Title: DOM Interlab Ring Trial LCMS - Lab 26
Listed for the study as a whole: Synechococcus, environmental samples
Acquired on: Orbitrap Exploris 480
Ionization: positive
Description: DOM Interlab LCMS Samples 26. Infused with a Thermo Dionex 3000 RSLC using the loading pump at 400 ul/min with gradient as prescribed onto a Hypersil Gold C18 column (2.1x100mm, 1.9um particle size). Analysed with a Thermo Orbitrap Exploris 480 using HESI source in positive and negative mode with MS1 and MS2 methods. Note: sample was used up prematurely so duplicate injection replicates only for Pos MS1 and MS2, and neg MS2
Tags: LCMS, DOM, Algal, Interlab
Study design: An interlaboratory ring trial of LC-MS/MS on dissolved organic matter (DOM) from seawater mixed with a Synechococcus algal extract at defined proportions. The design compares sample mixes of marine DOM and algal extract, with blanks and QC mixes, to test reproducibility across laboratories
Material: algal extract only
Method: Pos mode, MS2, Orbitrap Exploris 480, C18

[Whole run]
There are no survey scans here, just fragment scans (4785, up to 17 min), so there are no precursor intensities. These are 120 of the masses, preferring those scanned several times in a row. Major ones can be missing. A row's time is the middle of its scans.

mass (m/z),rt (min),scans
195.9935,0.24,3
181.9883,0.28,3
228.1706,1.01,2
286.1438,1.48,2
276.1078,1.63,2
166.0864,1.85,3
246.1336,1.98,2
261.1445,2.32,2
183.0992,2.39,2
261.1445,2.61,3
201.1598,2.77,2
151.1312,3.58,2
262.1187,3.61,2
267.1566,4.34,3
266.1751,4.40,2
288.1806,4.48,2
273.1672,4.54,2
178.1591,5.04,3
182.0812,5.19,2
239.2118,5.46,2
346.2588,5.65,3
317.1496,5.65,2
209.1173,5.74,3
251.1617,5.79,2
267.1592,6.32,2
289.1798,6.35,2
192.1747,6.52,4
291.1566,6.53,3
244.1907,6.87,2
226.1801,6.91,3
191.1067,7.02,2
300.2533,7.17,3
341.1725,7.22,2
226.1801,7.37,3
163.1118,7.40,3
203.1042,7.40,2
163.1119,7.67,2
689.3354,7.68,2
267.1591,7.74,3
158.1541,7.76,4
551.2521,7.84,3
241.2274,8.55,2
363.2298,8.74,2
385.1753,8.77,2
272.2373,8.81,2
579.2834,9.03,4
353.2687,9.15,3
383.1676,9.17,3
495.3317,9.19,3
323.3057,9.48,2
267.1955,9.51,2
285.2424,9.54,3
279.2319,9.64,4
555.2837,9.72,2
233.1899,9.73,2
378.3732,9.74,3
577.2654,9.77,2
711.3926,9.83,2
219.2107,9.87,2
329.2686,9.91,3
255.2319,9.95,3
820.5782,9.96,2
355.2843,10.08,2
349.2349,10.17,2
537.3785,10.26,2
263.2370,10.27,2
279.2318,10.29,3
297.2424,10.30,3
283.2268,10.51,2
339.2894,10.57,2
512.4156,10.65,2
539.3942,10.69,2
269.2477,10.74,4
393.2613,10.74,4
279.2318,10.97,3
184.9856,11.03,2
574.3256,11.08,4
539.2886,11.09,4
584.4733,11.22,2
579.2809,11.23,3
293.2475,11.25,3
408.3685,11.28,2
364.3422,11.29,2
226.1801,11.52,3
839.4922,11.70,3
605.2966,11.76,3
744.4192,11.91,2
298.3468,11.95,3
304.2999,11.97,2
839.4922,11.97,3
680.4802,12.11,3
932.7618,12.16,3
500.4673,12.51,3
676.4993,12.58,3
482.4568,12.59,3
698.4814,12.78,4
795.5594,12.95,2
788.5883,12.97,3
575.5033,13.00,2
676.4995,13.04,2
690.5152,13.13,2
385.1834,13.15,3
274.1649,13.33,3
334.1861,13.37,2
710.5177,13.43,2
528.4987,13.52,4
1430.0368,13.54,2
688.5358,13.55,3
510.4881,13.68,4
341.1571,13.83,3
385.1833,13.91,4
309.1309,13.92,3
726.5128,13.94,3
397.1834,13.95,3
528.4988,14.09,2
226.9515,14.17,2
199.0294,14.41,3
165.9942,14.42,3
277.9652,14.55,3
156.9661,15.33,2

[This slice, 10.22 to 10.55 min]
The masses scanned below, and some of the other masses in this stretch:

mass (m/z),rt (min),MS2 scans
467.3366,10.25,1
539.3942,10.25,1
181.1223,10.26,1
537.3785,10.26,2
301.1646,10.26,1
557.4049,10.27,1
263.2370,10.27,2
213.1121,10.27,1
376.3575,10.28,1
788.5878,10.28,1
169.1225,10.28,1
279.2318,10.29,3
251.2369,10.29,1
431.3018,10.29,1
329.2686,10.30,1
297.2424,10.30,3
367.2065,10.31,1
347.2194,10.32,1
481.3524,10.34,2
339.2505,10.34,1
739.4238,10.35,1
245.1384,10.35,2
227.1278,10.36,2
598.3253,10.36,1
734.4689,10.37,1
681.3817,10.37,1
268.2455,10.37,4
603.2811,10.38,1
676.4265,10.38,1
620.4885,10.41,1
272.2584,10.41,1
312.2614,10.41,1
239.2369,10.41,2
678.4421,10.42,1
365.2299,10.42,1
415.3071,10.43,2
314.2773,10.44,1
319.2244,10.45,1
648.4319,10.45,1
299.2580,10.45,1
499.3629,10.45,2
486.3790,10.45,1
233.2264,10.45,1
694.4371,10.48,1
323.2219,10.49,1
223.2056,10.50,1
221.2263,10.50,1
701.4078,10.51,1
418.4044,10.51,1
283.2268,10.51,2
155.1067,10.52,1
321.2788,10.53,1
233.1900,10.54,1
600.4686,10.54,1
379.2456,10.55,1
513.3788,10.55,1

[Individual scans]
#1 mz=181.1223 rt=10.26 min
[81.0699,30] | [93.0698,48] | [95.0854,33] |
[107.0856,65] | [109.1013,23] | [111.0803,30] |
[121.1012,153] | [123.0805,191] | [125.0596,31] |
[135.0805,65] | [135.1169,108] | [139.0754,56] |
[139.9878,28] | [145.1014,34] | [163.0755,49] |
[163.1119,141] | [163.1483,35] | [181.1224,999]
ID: Composition C11H17O2+; not identified further.
Annotated peaks:
  181.1224 C11H17O2+ precursor
  163.1119 C11H15O+ (loss of H2O)
  145.1014 C11H13+ (loss of 2 H2O)
  139.0754 C8H11O2+ (loss of C3H6)
  135.1169 C10H15+ (loss of CH2O2)
  135.0805 C9H11O+ (loss of C2H6O)
  125.0596 C7H9O2+ (loss of C4H8)
  123.0805 C8H11O+ (loss of C3H6O)
  121.1012 C9H13+ (loss of C2H4O2)
  111.0803 C7H11O+ (loss of C4H6O)
  109.1013 C8H13+ (loss of C3H4O2)
  107.0856 C8H11+ (loss of C3H6O2)
  95.0854 C7H11+ (loss of C4H6O2)
  93.0698 C7H9+ (loss of C4H8O2)
  81.0699 C6H9+

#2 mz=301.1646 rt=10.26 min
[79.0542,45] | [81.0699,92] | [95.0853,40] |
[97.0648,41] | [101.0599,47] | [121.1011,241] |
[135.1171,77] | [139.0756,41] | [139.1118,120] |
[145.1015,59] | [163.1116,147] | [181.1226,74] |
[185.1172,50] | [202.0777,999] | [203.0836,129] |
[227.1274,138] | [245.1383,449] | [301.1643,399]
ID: Ion formula probably C15H25O6+. The call may need more than this one scan.

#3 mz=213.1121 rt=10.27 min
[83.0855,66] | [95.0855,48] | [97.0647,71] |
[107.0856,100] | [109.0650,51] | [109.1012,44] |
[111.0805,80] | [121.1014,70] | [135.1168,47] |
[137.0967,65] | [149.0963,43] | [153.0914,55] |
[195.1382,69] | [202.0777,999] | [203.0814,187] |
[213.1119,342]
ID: C11H17O4+; most likely C11H16O4 as [M+H]+. No structure assigned. Much of the strong signal is not assigned to this ion.

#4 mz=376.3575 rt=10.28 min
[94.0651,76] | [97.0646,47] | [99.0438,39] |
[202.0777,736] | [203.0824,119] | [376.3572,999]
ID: Ion formula probably C25H46NO+.

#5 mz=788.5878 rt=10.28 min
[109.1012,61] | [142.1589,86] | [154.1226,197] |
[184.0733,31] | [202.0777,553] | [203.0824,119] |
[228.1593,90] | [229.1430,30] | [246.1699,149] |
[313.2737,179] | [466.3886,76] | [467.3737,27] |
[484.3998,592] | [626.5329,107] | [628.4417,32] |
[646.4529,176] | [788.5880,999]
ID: Low-mass fragments fit 154.1226 C9H16NO+, 142.1589 C9H20N+, 109.1012 C8H13+.

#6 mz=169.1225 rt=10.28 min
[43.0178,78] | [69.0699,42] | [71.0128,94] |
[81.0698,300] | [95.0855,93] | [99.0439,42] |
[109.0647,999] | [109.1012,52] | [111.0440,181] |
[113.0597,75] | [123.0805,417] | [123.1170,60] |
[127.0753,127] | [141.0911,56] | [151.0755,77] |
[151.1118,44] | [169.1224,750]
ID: Composition C10H17O2+; not identified further.
Annotated peaks:
  169.1224 C10H17O2+ precursor
  151.1118 C10H15O+ (loss of H2O)
  141.0911 C8H13O2+ (loss of C2H4)
  127.0753 C7H11O2+ (loss of C3H6)
  123.1170 C9H15+ (loss of CH2O2)
  123.0805 C8H11O+ (loss of C2H6O)
  113.0597 C6H9O2+ (loss of C4H8)
  111.0440 C6H7O2+ (loss of C4H10)
  109.1012 C8H13+ (loss of C2H4O2)
  109.0647 C7H9O+ (loss of C3H8O)
  99.0439 C5H7O2+ (loss of C5H10)
  95.0855 C7H11+ (loss of C3H6O2)
  81.0698 C6H9+ (loss of C4H8O2)
  71.0128 C3H3O2+ (loss of C7H14)
  69.0699 C5H9+
  43.0178 C2H3O+

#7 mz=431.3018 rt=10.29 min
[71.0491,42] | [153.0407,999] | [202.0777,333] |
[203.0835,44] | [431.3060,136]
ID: Ranked ion formulas (unconfirmed): C24H39N4O3+ 0.66. Top candidate: [M+H]+ of C24H38N4O3. If C24H39N4O3+: assigned product ions: 153.0407 C5H5N4O2+, 71.0491 C4H7O+.

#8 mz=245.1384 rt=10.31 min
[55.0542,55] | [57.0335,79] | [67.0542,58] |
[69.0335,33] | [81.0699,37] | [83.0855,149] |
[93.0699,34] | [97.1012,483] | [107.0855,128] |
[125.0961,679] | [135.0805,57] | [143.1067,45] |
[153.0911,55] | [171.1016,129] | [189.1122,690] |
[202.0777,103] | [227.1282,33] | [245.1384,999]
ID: Level 3: related to the [M+H]+ ion of Diethyl 2-methyl-3-oxosuccinate, CCOC(=O)C(=O)C(C)C(=O)OCC, with +C3H6 (+42.0470 Da). (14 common, 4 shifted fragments) Likely C12H20O5, observed as [M+H]+. Treat the relationship as a lead only.
Annotated peaks:
  245.1384 C12H21O5+ precursor
  189.1122 C9H17O4+ (loss of C3H4O)
  171.1016 C9H15O3+ (loss of C3H6O2)
  153.0911 C9H13O2+ (loss of C3H8O3)
  135.0805 C9H11O+
  125.0961 C8H13O+
  107.0855 C8H11+
  97.1012 C7H13+
  93.0699 C7H9+
  83.0855 C6H11+
  81.0699 C6H9+
  69.0335 C4H5O+
  67.0542 C5H7+
  57.0335 C3H5O+
  55.0542 C4H7+

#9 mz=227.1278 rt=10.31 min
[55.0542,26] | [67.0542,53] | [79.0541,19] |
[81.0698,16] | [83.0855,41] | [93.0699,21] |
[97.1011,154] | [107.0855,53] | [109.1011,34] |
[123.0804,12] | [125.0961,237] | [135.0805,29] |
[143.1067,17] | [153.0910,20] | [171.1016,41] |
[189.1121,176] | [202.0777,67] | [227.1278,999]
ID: Composition C12H19O4+; not identified further.
Annotated peaks:
  227.1278 C12H19O4+ precursor
  189.1121 C9H17O4+ (loss of C3H2)
  171.1016 C9H15O3+ (loss of C3H4O)
  153.0910 C9H13O2+ (loss of C3H6O2)
  143.1067 C8H15O2+ (loss of C4H4O2)
  135.0805 C9H11O+ (loss of C3H8O3)
  125.0961 C8H13O+
  123.0804 C8H11O+
  109.1011 C8H13+
  107.0855 C8H11+
  97.1011 C7H13+
  93.0699 C7H9+
  83.0855 C6H11+
  81.0698 C6H9+
  79.0541 C6H7+
  67.0542 C5H7+
  55.0542 C4H7+

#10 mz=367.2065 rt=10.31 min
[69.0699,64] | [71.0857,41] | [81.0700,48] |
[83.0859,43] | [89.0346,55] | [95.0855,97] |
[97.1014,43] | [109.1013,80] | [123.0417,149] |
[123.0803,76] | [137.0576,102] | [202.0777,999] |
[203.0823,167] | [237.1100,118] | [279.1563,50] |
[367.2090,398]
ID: Low-mass fragments fit 123.0803 C8H11O+, 109.1013 C8H13+, 95.0855 C7H11+, 69.0699 C5H9+. Ranked ion formulas (unconfirmed): C27H27O+ 0.12.

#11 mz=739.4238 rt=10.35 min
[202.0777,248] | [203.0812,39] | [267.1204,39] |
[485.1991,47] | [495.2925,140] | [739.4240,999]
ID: Unknown.

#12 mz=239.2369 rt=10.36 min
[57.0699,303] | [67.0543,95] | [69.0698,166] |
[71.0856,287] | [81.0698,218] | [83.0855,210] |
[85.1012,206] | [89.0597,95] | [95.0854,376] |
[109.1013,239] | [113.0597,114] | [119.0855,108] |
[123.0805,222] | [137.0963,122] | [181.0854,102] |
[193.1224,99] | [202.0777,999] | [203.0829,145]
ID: C16H31O+; most likely C16H30O as [M+H]+. No structure assigned.
Annotated peaks:
  109.1013 C8H13+
  95.0854 C7H11+
  85.1012 C6H13+
  83.0855 C6H11+
  81.0698 C6H9+
  71.0856 C5H11+
  69.0698 C5H9+
  67.0543 C5H7+
  57.0699 C4H9+

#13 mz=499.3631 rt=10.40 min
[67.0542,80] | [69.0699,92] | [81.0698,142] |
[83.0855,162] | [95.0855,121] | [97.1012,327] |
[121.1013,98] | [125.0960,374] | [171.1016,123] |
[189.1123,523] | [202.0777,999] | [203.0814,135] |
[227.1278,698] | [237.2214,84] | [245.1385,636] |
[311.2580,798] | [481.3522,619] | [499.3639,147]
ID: C28H51O7+; most likely C28H50O7 as [M+H]+. No structure assigned.
Annotated peaks:
  499.3639 C28H51O7+ precursor
  481.3522 C28H49O6+ (loss of H2O)
  311.2580 C19H35O3+
  245.1385 C12H21O5+
  237.2214 C16H29O+
  227.1278 C12H19O4+
  189.1123 C9H17O4+
  171.1016 C9H15O3+
  125.0960 C8H13O+
  121.1013 C9H13+
  97.1012 C7H13+
  95.0855 C7H11+
  83.0855 C6H11+
  81.0698 C6H9+
  69.0699 C5H9+
  67.0542 C5H7+

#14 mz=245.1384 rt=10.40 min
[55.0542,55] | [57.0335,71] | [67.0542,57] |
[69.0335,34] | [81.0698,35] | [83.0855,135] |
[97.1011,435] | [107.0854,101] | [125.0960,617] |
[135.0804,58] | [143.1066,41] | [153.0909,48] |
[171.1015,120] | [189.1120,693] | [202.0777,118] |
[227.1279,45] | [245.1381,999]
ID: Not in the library, but it fragments like Diethyl 2-methyl-3-oxosuccinate (CCOC(=O)C(=O)C(C)C(=O)OCC) offset by +42.0470 = +C3H6. 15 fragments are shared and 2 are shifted. That gives C12H20O5 ([M+H]+). The link is tentative.
Annotated peaks:
  245.1381 C12H21O5+ precursor
  189.1120 C9H17O4+ (loss of C3H4O)
  171.1015 C9H15O3+ (loss of C3H6O2)
  153.0909 C9H13O2+ (loss of C3H8O3)
  135.0804 C9H11O+
  125.0960 C8H13O+
  107.0854 C8H11+
  97.1011 C7H13+
  83.0855 C6H11+
  81.0698 C6H9+
  69.0335 C4H5O+
  67.0542 C5H7+
  57.0335 C3H5O+
  55.0542 C4H7+

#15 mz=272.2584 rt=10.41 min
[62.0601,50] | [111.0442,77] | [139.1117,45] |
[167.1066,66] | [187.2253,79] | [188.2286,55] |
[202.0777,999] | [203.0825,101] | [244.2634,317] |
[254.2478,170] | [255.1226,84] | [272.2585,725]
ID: Ion formula probably C16H34NO2+.

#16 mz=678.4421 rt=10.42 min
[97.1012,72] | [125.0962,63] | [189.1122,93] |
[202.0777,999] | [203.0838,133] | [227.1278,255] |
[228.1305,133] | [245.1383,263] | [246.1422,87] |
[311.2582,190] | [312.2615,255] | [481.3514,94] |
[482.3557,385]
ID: Low-mass fragments fit 125.0962 C8H13O+, 97.1012 C7H13+.

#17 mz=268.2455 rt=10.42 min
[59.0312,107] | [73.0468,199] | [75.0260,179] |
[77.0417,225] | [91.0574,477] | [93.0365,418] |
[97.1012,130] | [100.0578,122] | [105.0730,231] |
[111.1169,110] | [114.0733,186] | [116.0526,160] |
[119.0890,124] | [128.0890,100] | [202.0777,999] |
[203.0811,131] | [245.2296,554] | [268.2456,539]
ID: Unassigned.

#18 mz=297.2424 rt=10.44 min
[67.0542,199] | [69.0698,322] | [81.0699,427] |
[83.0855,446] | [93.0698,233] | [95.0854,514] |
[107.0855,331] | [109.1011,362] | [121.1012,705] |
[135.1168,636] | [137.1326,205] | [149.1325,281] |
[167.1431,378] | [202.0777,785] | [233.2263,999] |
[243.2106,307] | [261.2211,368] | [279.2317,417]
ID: Composition C18H33O3+; not identified further.
Annotated peaks:
  279.2317 C18H31O2+ (loss of H2O)
  261.2211 C18H29O+ (loss of 2 H2O)
  243.2106 C18H27+ (loss of 3 H2O)
  233.2263 C17H29+ (loss of CH2O2 + H2O)
  167.1431 C11H19O+
  149.1325 C11H17+
  137.1326 C10H17+
  135.1168 C10H15+
  121.1012 C9H13+
  109.1011 C8H13+
  107.0855 C8H11+
  95.0854 C7H11+
  93.0698 C7H9+
  83.0855 C6H11+
  81.0699 C6H9+
  69.0698 C5H9+
  67.0542 C5H7+

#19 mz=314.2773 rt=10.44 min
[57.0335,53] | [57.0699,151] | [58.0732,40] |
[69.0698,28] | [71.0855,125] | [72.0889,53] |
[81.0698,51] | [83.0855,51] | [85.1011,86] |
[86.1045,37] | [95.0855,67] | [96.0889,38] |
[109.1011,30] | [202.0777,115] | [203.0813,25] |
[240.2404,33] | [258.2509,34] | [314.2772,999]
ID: Ion formula probably C19H37O3+. The selected precursor is its M+1 isotope peak.

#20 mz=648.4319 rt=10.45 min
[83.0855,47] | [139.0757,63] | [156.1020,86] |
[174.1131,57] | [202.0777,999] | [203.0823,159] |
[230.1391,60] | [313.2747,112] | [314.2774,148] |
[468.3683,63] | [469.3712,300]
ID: Low-mass fragments fit 156.1020 C8H14NO2+, 139.0757 C8H11O2+.

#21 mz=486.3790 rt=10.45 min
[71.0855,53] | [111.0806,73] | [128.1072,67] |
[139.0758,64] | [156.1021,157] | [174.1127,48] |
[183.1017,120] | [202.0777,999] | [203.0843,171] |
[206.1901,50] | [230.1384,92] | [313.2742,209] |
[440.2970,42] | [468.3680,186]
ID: Precursor loses H2O to 468.3680. Low-mass fragments fit 156.1021 C8H14NO2+, 139.0758 C8H11O2+, 128.1072 C7H14NO+, 111.0806 C7H11O+, 71.0855 C5H11+.

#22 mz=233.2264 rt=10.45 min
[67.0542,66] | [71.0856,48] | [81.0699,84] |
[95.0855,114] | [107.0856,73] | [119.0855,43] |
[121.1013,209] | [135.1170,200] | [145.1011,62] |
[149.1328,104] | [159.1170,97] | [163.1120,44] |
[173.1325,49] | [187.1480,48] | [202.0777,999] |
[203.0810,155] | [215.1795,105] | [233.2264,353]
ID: Composition C17H29+; not identified further. This ion alone may not settle the call.

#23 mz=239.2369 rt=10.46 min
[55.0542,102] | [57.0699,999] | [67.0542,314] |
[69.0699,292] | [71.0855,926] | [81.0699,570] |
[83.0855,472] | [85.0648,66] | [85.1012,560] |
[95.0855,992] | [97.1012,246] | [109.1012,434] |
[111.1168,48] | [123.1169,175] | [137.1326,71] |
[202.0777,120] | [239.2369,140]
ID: Composition C16H31O+; not identified further. Class: Fatty Acyls.
Annotated peaks:
  239.2369 C16H31O+ precursor
  137.1326 C10H17+
  123.1169 C9H15+
  111.1168 C8H15+
  109.1012 C8H13+
  97.1012 C7H13+
  95.0855 C7H11+
  85.1012 C6H13+
  85.0648 C5H9O+
  83.0855 C6H11+
  81.0699 C6H9+
  71.0855 C5H11+
  69.0699 C5H9+
  67.0542 C5H7+
  57.0699 C4H9+
  55.0542 C4H7+

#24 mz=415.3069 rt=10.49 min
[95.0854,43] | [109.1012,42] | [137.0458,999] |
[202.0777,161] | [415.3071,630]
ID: Ranked ion formulas (unconfirmed): C24H39N4O2+ 0.77. Top candidate: [M+H]+ of C24H38N4O2. If C24H39N4O2+: peaks explained: 137.0458 C5H5N4O+, 109.1012 C8H13+, 95.0854 C7H11+.

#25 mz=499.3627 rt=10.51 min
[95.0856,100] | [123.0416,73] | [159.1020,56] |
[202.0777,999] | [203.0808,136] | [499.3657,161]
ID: Composition C28H51O7+; not identified further. A better scan would help confirm this.

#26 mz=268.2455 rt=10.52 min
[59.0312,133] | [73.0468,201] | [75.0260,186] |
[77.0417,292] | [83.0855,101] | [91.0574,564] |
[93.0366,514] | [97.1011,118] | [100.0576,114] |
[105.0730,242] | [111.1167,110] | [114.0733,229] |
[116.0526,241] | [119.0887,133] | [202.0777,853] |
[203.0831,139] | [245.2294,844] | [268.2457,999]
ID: No annotation.

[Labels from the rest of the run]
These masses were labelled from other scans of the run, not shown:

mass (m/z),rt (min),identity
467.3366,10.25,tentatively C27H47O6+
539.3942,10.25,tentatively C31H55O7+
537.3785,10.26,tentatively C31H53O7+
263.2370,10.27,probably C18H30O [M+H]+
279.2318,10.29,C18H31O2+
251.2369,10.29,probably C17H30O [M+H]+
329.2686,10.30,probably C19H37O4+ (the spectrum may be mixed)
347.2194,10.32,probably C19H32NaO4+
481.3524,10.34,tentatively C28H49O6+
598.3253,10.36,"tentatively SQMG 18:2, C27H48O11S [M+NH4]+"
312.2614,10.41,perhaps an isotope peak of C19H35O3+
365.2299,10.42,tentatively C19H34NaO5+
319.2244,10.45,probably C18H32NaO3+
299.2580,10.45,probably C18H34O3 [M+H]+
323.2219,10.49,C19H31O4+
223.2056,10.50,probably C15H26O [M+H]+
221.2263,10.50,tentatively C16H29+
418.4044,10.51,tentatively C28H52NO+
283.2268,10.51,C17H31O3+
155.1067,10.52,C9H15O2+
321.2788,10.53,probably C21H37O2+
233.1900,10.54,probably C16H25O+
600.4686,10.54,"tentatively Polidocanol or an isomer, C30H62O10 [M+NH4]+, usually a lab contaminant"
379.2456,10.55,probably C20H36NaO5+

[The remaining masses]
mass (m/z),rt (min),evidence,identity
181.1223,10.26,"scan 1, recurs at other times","C11H17O2+ (perhaps background, or a peak's tail)"
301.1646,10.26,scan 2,tentatively C15H25O6+
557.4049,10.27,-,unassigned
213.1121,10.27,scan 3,probably C11H16O4 [M+H]+ (the spectrum may be mixed)
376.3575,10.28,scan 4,tentatively C25H46NO+
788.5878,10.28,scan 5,unassigned
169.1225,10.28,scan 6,C10H17O2+
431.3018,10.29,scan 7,unassigned
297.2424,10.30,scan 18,C18H33O3+
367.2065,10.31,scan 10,unassigned
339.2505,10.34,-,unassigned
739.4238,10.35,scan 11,unassigned
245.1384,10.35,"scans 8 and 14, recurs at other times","probably C12H20O5 [M+H]+ (perhaps background, or a peak's tail)"
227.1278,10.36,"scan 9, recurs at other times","C12H19O4+ (perhaps background, or a peak's tail)"
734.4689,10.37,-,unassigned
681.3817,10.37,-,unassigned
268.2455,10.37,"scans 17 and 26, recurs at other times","unassigned (perhaps background, or a peak's tail)"
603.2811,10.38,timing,probably [M+Na]+ of the molecule that gives 598.3253 (tentatively SQMG 18:2)
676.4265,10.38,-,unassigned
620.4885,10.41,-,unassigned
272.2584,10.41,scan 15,tentatively C16H34NO2+
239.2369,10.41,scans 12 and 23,probably C16H30O [M+H]+
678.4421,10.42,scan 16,unassigned
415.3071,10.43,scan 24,unassigned
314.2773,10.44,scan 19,perhaps an isotope peak of C19H37O3+
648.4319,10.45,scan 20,unassigned
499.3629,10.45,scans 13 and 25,probably C28H50O7 [M+H]+
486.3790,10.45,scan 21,unassigned
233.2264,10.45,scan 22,probably C17H29+
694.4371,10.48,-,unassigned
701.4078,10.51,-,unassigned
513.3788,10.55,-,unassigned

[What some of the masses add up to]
- At 10.36 min, 2 masses probably come from one molecule, tentatively SQMG 18:2 (C27H48O11S): 598.3253 [M+NH4]+ and 603.2811 [M+Na]+.